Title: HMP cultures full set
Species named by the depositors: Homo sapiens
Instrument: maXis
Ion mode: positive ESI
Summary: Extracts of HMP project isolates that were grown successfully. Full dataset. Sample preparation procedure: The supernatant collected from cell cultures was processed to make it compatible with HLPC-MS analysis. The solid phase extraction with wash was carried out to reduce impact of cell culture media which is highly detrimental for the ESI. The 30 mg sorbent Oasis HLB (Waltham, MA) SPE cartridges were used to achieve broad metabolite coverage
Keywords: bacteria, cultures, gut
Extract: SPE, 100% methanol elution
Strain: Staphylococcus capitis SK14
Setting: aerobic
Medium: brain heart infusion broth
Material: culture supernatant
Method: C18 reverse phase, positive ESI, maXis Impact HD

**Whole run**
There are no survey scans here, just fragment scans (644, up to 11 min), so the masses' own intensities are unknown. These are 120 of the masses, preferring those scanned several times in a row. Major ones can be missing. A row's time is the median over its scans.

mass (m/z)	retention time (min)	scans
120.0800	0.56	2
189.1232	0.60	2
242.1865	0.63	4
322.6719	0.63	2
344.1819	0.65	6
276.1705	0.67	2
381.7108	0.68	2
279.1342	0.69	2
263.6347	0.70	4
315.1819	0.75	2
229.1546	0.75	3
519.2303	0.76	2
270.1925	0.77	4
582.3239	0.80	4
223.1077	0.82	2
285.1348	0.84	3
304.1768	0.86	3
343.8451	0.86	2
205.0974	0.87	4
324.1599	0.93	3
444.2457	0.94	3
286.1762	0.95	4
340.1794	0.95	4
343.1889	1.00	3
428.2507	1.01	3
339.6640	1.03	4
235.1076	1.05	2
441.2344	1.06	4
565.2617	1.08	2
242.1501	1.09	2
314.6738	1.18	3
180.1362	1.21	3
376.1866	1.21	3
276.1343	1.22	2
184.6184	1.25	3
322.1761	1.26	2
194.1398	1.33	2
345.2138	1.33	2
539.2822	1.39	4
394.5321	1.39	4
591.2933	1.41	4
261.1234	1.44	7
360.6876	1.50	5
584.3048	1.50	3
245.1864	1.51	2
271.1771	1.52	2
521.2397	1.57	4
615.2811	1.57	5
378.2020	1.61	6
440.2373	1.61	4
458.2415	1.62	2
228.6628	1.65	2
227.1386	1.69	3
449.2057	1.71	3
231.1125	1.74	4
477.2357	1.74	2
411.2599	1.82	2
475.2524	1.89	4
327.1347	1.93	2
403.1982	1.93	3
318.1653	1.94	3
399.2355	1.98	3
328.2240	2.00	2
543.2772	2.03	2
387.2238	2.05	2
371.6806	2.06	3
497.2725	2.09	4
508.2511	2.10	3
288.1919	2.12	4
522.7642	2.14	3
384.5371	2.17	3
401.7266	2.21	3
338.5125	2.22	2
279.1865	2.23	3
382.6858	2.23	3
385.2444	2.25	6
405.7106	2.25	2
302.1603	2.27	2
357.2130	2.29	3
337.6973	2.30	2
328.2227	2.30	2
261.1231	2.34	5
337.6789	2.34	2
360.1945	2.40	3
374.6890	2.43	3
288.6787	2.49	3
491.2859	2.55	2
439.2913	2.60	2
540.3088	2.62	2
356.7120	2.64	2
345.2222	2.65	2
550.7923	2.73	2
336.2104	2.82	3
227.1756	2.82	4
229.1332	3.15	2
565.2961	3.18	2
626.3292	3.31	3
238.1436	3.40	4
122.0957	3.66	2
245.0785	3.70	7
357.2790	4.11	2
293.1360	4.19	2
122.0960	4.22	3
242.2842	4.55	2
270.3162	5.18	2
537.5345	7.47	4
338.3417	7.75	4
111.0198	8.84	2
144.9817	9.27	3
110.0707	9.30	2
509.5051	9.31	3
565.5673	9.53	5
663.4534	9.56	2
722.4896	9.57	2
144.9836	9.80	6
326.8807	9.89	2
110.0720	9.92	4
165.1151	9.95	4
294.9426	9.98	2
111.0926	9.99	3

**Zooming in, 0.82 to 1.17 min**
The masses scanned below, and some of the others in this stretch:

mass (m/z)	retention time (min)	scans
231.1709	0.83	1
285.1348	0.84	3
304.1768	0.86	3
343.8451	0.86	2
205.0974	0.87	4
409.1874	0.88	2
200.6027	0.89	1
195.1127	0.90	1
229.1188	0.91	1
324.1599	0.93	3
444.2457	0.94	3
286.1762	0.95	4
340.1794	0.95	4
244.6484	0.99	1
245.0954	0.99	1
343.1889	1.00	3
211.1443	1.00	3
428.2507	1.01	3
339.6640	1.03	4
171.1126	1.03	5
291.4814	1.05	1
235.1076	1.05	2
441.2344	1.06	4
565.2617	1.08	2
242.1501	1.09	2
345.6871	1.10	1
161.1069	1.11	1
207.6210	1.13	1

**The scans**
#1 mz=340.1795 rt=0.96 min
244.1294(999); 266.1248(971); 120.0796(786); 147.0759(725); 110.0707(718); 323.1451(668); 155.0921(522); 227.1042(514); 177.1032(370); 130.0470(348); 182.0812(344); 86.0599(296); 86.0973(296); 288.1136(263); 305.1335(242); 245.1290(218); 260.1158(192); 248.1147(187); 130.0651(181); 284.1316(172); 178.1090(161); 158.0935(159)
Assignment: Tentatively Alogliptin, Cn1c(=O)cc(N2CCCC(N)C2)n(Cc2ccccc2C#N)c1=O or a related isomer (C18H21N5O2, [M+H]+). This scan alone may not settle the call.
Chance of each structure for C18H21N5O2 [M+H]+: Alogliptin, Cn1c(=O)cc(N2CCCC(N)C2)n(Cc2ccccc2C#N)c1=O (0.36); other (0.64)
Peak assignments: 86.0599 = C4H8NO+; 86.0973 = C5H12N+; 110.0707 = C5H8N3+; 120.0796 = C8H10N+; 130.0651 = C9H8N+; 155.0921 = C6H11N4O+; 227.1042 = C13H13N3O+•; 244.1294 = C13H16N4O+•; 245.1290 = C14H17N2O2+ (loss of C4H5N3); 248.1147 = C11H14N5O2+ (loss of C7H8); 260.1158 = C17H14N3+

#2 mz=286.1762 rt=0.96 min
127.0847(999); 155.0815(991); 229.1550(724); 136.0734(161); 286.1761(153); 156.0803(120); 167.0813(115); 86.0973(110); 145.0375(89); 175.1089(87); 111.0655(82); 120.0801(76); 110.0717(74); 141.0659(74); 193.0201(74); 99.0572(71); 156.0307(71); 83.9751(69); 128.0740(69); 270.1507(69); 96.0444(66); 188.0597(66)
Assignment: Tentative composition C13H24N3O4+.
Chance of each structure for C13H23N3O4 [M+H]+: Gly-Pro-Ile, CCC(C)C(NC(=O)C1CCCN1C(=O)CN)C(=O)O (0.20); Gly-Pro-Leu, CC(C)CC(NC(=O)C1CCCN1C(=O)CN)C(=O)O (0.13); other (0.67)
Peak assignments: 86.0973 = C5H12N+; 96.0444 = C5H6NO+; 110.0717 = C5H8N3+; 120.0801 = C8H10N+; 141.0659 = C6H9N2O2+; 155.0815 = C7H11N2O2+; 156.0803 = C11H10N+; 167.0813 = C8H11N2O2+; 229.1550 = C11H21N2O3+ (loss of C2H3NO); 286.1761 = C13H24N3O4+ precursor

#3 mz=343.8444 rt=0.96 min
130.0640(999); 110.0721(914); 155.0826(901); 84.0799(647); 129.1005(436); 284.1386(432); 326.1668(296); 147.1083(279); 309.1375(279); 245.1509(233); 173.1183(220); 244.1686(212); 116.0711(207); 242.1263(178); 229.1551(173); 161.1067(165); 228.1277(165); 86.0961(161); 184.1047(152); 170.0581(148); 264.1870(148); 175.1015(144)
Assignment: By mass alone: 116.0711 C5H10NO2+, 86.0961 C5H12N+, 84.0799 C5H10N+. No formula scored well. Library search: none.

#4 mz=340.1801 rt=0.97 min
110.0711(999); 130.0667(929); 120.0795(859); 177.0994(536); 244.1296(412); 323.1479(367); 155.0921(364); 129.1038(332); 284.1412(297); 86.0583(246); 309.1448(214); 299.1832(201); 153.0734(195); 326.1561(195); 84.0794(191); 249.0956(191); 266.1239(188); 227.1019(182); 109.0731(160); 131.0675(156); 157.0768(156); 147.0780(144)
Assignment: By mass alone: 84.0794 C5H10N+. No formula scored well. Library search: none.

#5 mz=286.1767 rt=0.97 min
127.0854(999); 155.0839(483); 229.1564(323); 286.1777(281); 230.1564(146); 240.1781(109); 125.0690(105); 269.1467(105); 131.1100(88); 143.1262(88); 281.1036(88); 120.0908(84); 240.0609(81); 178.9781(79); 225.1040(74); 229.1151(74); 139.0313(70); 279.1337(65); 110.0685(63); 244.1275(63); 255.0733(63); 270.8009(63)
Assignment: C13H24N3O4+; most likely C13H23N3O4 as [M+H]+. No structure assigned. This scan alone may not settle the call.
Chance of each structure for C13H23N3O4 [M+H]+: Gly-Pro-Leu, CC(C)CC(NC(=O)C1CCCN1C(=O)CN)C(=O)O (0.14); Gly-Pro-Ile, CCC(C)C(NC(=O)C1CCCN1C(=O)CN)C(=O)O (0.08); Pro-Gly-Ile, CCC(C)C(NC(=O)CNC(=O)C1CCCN1)C(=O)O (0.04); other (0.74)
Peak assignments: 127.0854 = C6H11N2O+; 155.0839 = C12H11+; 244.1275 = C10H18N3O4+ (loss of C3H6); 286.1777 = C13H24N3O4+ precursor

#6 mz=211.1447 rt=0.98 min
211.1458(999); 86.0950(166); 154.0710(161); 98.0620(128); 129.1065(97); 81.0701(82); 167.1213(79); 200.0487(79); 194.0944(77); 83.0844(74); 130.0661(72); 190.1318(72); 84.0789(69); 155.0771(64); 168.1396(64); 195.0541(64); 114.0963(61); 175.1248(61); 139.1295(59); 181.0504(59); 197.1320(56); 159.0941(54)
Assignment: Neutral losses: HNCO to 168.1396. By mass alone: 83.0844 C6H11+, 81.0701 C6H9+. No formula scored well. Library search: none.

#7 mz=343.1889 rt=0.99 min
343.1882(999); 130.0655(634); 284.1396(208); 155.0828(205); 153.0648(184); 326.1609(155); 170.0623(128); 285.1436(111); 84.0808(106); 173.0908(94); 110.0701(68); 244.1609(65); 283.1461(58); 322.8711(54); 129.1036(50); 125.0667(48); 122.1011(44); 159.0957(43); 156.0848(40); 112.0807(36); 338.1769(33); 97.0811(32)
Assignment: Tentatively NC(N)=NCCCC1NC(=O)C(Cc2c[nH]c3ccccc23)NC1=O or a related isomer (C17H22N6O2, [M+H]+). This scan alone may not settle the call.
Peak assignments: 84.0808 = C5H10N+; 110.0701 = C5H8N3+; 130.0655 = C9H8N+; 153.0648 = C7H9N2O2+; 284.1396 = C16H18N3O2+ (loss of CH5N3); 285.1436 = C14H17N6O+ (loss of C3H6O); 326.1609 = C17H20N5O2+ (loss of NH3)

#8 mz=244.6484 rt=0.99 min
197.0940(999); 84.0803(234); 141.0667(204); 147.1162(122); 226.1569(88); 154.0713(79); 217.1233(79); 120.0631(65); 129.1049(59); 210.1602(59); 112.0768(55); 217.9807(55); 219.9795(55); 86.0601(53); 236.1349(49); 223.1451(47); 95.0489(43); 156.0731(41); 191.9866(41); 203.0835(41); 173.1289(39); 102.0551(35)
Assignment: No formula scored well. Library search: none.

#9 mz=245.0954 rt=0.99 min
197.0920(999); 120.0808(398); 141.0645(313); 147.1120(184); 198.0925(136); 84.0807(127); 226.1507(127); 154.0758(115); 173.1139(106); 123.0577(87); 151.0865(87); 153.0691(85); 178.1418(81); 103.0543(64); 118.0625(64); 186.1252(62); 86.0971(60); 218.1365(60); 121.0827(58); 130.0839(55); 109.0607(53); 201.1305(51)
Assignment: Tentative composition C10H17N2O3S+.
Peak assignments: 84.0807 = C5H10N+; 86.0971 = C5H12N+; 103.0543 = C8H7+; 109.0607 = C2H9N2O3+; 120.0808 = C8H10N+; 123.0577 = C3H11N2OS+; 141.0645 = C6H9N2O2+; 147.1120 = C6H15N2O2+ (loss of C4H2OS); 151.0865 = C8H11N2O+ (loss of C2H6O2S); 153.0691 = C4H13N2O2S+ (loss of C6H4O); 197.0920 = C9H13N2O3+ (loss of CH4S)

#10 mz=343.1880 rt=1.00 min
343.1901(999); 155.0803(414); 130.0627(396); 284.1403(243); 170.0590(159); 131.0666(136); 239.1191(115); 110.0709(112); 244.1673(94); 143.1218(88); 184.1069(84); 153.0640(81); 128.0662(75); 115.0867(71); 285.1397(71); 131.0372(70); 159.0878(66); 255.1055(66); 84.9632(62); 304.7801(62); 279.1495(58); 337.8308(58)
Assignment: By mass alone: 115.0867 C5H11N2O+. No formula scored well. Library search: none.

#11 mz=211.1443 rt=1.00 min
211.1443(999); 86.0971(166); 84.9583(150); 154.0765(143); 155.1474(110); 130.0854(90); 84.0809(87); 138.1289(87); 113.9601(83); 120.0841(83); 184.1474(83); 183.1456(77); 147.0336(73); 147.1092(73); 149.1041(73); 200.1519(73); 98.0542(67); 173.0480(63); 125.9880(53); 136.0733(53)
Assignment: C11H19N2O2+; most likely C11H18N2O2 as [M+H]+. No structure assigned.

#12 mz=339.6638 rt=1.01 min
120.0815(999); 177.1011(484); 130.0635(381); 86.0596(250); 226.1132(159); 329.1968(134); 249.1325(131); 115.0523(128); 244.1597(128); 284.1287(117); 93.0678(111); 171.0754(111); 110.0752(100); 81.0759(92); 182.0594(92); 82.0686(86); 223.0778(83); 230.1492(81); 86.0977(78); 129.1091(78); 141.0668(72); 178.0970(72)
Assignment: By mass alone: 120.0815 C8H10N+, 86.0596 C4H8NO+. No formula scored well. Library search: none.

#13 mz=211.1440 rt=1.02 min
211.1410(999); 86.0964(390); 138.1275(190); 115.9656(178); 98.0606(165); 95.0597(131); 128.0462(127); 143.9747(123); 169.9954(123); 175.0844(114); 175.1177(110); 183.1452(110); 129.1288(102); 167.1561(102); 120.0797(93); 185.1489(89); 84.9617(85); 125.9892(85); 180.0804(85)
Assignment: Neutral losses: C3H9NO2 to 120.0797. By mass alone: 138.1275 C9H16N+, 98.0606 C5H8NO+, 95.0597 C5H7N2+, 86.0964 C5H12N+. No formula scored well. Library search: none.

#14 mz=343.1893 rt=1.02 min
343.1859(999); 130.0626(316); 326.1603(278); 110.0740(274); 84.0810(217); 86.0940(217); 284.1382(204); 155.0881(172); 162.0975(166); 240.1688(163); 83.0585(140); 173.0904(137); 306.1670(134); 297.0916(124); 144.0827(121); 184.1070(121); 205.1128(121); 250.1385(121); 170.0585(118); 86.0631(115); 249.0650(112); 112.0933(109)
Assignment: Tentative composition C17H23N6O2+. This scan alone may not settle the call.

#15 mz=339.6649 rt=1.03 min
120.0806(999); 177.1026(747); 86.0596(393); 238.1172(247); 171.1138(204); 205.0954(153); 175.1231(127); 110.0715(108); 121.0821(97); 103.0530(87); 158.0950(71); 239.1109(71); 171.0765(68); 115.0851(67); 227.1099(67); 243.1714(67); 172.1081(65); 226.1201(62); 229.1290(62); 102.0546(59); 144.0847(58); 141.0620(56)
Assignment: By mass alone: 120.0806 C8H10N+, 115.0851 C5H11N2O+, 102.0546 C4H8NO2+, 86.0596 C4H8NO+. No formula scored well. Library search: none.

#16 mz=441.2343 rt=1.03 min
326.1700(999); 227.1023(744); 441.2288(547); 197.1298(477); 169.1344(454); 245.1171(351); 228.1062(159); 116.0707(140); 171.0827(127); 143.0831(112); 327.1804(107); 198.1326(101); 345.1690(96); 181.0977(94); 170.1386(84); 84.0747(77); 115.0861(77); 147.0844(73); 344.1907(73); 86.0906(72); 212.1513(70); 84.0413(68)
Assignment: By mass alone: 169.1344 C9H17N2O+, 116.0707 C5H10NO2+, 115.0861 C5H11N2O+. No formula scored well. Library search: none.

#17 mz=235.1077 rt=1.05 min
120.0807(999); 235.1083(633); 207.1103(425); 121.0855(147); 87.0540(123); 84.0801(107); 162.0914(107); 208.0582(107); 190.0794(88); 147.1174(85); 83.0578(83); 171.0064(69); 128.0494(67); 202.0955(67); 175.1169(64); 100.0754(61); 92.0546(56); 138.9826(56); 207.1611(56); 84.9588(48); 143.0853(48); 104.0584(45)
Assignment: C12H15N2O3+; most likely C12H14N2O3 as [M+H]+. No structure assigned.
Chance of each structure: CYCLO(-PHE-SER), O=C1NC(Cc2ccccc2)C(=O)NC1CO as [M+H]+ (0.08); CC1OC(=O)N(CCCc2ccncc2)C1=O as [M+H]+ (in silico) (0.04); Ser-phe, NC(CO)C(=O)NC(Cc1ccccc1)C(=O)O as [M+H-H2O]+ (0.03); other (0.85)
Peak assignments: 84.0801 = C5H10N+; 87.0540 = C3H7N2O+; 100.0754 = C5H10NO+; 120.0807 = C8H10N+; 128.0494 = C9H6N+; 143.0853 = C11H11+ (loss of CH4N2O3); 147.1174 = C11H15+ (loss of CN2O3); 162.0914 = C10H12NO+ (loss of C2H3NO2); 235.1083 = C12H15N2O3+ precursor

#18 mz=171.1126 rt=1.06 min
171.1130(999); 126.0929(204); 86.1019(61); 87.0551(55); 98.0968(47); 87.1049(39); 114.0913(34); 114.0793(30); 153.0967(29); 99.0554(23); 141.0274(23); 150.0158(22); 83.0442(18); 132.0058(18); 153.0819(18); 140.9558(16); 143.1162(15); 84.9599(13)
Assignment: The ion is C8H15N2O2+.

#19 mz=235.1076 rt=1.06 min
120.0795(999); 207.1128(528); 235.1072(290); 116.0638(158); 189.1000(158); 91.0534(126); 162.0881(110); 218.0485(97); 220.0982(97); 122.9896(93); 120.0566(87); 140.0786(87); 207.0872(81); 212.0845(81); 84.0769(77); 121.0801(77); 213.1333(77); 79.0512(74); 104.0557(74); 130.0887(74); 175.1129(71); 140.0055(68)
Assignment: C12H15N2O3+; most likely C12H14N2O3 as [M+H]+. No structure assigned.
Peak assignments: 91.0534 = C7H7+; 120.0795 = C8H10N+; 207.1128 = C11H15N2O2+ (loss of CO); 235.1072 = C12H15N2O3+ precursor

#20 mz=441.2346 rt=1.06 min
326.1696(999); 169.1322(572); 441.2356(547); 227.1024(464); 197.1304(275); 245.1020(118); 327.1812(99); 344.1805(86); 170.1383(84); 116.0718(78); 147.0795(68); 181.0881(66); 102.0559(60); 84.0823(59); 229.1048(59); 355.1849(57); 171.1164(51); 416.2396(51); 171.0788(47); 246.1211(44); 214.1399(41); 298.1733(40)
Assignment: C20H33N4O7+; most likely C20H32N4O7 as [M+H]+. No structure assigned. This scan alone may not settle the call.
Peak assignments: 102.0559 = C4H8NO2+; 147.0795 = C10H11O+; 169.1322 = C9H17N2O+; 171.1164 = C13H15+; 197.1304 = C15H17+; 227.1024 = C10H15N2O4+; 245.1020 = C11H17O6+; 326.1696 = C15H24N3O5+; 344.1805 = C15H26N3O6+ (loss of C5H7NO); 355.1849 = C17H27N2O6+ (loss of C3H6N2O); 441.2356 = C20H33N4O7+ precursor

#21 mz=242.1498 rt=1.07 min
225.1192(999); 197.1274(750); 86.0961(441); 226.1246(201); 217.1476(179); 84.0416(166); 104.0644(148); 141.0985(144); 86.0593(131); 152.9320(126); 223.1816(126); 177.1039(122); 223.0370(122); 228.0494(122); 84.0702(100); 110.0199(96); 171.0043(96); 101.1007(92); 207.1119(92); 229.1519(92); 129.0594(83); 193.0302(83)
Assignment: The ion is C11H20N3O3+. This scan alone may not settle the call. Much of the strong signal is not assigned to this ion.

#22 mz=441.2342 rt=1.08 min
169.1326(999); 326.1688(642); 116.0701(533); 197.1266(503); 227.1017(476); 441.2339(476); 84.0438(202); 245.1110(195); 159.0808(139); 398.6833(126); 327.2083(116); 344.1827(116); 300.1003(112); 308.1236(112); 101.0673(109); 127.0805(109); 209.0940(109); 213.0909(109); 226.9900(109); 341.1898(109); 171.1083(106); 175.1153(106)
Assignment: Tentative composition C20H33N4O7+.
Peak assignments: 84.0438 = C4H6NO+; 116.0701 = C5H10NO2+; 159.0808 = C11H11O+; 169.1326 = C9H17N2O+; 197.1266 = C10H17N2O2+; 213.0909 = C14H13O2+; 227.1017 = C10H15N2O4+; 245.1110 = C10H17N2O5+; 300.1003 = C17H16O5+•; 308.1236 = C14H18N3O5+; 326.1688 = C15H24N3O5+; 344.1827 = C15H26N3O6+ (loss of C5H7NO); 441.2339 = C20H33N4O7+ precursor

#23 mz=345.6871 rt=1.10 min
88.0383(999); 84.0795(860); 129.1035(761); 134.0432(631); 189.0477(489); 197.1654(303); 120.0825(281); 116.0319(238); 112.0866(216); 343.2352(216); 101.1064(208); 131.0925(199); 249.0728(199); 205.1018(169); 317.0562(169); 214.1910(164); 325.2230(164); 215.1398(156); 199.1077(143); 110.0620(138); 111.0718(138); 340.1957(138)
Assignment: By mass alone: 101.1064 C5H13N2+, 88.0383 C3H6NO2+, 84.0795 C5H10N+. No formula scored well. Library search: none.

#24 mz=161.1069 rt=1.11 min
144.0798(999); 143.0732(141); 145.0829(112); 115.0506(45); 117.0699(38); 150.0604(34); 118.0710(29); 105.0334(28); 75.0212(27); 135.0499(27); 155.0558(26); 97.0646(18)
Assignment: Tentatively Tryptamine, NCCc1c[nH]c2ccccc12 (C10H12N2, [M+H]+). This scan alone may not settle the call.
Chance of each structure for C10H12N2 [M+H]+: Tryptamine, NCCc1c[nH]c2ccccc12 (0.61); other (0.39)
Peak assignments: 143.0732 = C10H9N+•; 144.0798 = C10H10N+ (loss of NH3)

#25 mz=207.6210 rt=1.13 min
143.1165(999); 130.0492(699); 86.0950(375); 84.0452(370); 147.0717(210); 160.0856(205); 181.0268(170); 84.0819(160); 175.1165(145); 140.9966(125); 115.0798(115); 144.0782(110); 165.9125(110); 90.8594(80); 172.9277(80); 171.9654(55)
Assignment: No formula scored well. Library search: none.

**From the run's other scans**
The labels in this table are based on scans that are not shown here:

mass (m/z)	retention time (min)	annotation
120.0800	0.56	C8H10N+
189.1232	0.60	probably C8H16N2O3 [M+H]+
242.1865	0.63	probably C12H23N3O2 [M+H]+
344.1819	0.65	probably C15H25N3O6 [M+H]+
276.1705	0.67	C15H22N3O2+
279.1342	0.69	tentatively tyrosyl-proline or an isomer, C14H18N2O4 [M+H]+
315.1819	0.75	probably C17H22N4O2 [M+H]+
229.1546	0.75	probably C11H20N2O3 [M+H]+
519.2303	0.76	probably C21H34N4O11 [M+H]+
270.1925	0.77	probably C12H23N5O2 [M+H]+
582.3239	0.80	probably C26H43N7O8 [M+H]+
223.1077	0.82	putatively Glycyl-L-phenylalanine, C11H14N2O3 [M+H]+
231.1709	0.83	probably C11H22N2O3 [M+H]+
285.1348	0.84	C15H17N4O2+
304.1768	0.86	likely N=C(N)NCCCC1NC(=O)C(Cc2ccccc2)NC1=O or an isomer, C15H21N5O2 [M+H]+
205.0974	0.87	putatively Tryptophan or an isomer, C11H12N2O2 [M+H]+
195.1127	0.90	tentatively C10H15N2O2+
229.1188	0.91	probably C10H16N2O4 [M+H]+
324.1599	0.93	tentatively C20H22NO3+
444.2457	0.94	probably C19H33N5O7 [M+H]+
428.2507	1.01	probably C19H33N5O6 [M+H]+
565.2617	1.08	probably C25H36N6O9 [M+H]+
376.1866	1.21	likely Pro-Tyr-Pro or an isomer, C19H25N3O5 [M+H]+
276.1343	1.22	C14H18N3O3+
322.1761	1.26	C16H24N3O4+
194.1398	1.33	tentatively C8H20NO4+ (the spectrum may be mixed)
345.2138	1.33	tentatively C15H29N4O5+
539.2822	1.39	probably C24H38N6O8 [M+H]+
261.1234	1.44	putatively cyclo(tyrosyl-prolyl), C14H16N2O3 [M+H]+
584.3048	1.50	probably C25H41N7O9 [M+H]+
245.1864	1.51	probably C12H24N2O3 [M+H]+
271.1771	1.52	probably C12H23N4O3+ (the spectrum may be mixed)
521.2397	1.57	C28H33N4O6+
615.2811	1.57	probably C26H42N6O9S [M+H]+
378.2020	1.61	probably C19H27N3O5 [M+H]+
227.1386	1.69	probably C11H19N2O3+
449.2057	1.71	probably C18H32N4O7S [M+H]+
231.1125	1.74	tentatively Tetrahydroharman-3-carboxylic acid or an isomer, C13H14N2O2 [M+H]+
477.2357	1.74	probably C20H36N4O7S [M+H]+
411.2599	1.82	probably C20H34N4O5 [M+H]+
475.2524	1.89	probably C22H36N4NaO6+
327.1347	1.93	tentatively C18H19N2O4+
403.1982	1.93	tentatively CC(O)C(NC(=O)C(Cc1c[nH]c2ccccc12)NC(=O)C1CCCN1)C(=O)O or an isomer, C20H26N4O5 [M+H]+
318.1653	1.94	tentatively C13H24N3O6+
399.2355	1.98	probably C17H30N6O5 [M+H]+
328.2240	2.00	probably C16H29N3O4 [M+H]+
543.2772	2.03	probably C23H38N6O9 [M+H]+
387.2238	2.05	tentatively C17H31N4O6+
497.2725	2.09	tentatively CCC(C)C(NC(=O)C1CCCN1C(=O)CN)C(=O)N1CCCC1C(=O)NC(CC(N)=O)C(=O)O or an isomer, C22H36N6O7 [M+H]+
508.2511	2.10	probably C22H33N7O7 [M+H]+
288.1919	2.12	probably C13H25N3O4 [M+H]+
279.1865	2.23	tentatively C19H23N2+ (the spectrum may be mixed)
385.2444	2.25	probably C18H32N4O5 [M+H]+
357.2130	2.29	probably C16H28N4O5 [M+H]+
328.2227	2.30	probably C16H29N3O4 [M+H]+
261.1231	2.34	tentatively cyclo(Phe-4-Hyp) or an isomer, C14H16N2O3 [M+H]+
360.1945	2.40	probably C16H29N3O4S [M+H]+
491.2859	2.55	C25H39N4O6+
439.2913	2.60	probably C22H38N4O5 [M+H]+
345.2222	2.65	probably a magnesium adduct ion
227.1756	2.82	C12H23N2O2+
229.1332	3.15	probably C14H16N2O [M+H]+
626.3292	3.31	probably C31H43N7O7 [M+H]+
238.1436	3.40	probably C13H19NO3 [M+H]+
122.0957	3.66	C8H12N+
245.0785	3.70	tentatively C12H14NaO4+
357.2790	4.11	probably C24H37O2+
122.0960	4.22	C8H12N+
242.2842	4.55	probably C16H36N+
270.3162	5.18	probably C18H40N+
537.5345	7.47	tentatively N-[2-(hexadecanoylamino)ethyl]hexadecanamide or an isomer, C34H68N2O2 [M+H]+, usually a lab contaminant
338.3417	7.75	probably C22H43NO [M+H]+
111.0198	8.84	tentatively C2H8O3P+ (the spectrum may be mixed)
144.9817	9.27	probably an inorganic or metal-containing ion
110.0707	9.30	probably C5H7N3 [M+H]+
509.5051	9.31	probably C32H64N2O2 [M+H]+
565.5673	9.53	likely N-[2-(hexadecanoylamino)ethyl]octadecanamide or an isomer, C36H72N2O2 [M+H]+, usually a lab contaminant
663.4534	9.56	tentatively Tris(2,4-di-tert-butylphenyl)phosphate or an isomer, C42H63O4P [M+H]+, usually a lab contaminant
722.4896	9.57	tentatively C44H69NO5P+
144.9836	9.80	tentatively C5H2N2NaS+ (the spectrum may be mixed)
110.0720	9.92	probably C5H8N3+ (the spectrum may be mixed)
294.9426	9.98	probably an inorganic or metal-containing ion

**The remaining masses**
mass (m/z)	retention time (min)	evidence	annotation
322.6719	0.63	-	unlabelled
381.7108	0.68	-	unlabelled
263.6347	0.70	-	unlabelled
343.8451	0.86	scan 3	unlabelled
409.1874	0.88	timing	probably [2M+H]+ of the molecule that gives 205.0974 (putatively Tryptophan or an isomer)
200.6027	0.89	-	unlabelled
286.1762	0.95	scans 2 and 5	probably C13H23N3O4 [M+H]+
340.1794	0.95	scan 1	tentatively Alogliptin or an isomer, C18H21N5O2 [M+H]+
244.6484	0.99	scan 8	unlabelled
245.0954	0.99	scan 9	tentatively C10H17N2O3S+
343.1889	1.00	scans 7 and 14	tentatively NC(N)=NCCCC1NC(=O)C(Cc2c[nH]c3ccccc23)NC1=O or an isomer, C17H22N6O2 [M+H]+
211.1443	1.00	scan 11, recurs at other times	probably C11H18N2O2 [M+H]+ (perhaps background, or a peak's tail)
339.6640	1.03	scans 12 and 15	unlabelled
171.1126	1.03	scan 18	probably C8H15N2O2+
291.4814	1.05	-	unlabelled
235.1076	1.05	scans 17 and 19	probably C12H14N2O3 [M+H]+
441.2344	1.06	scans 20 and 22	probably C20H32N4O7 [M+H]+
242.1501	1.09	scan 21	probably C11H20N3O3+ (the spectrum may be mixed)
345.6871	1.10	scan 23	unlabelled
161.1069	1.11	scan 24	tentatively Tryptamine, C10H12N2 [M+H]+
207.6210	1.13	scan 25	unlabelled
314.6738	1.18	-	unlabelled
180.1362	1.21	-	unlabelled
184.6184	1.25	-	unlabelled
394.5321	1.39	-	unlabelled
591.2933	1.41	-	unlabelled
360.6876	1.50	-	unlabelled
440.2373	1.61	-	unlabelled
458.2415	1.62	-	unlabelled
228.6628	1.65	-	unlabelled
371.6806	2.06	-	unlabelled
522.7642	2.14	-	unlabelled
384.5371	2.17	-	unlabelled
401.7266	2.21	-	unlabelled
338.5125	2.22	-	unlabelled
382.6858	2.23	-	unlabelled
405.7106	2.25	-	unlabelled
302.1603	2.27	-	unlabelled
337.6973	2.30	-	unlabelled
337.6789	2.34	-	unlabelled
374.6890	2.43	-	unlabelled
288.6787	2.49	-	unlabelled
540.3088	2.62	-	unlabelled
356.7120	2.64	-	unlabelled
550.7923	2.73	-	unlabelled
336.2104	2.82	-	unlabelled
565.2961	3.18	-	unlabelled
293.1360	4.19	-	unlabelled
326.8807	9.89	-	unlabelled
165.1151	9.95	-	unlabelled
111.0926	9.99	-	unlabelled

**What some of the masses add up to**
- At 0.87 min, 2 masses probably come from one molecule, putatively Tryptophan or an isomer (C11H12N2O2): 205.0974 [M+H]+ and 409.1874 [2M+H]+.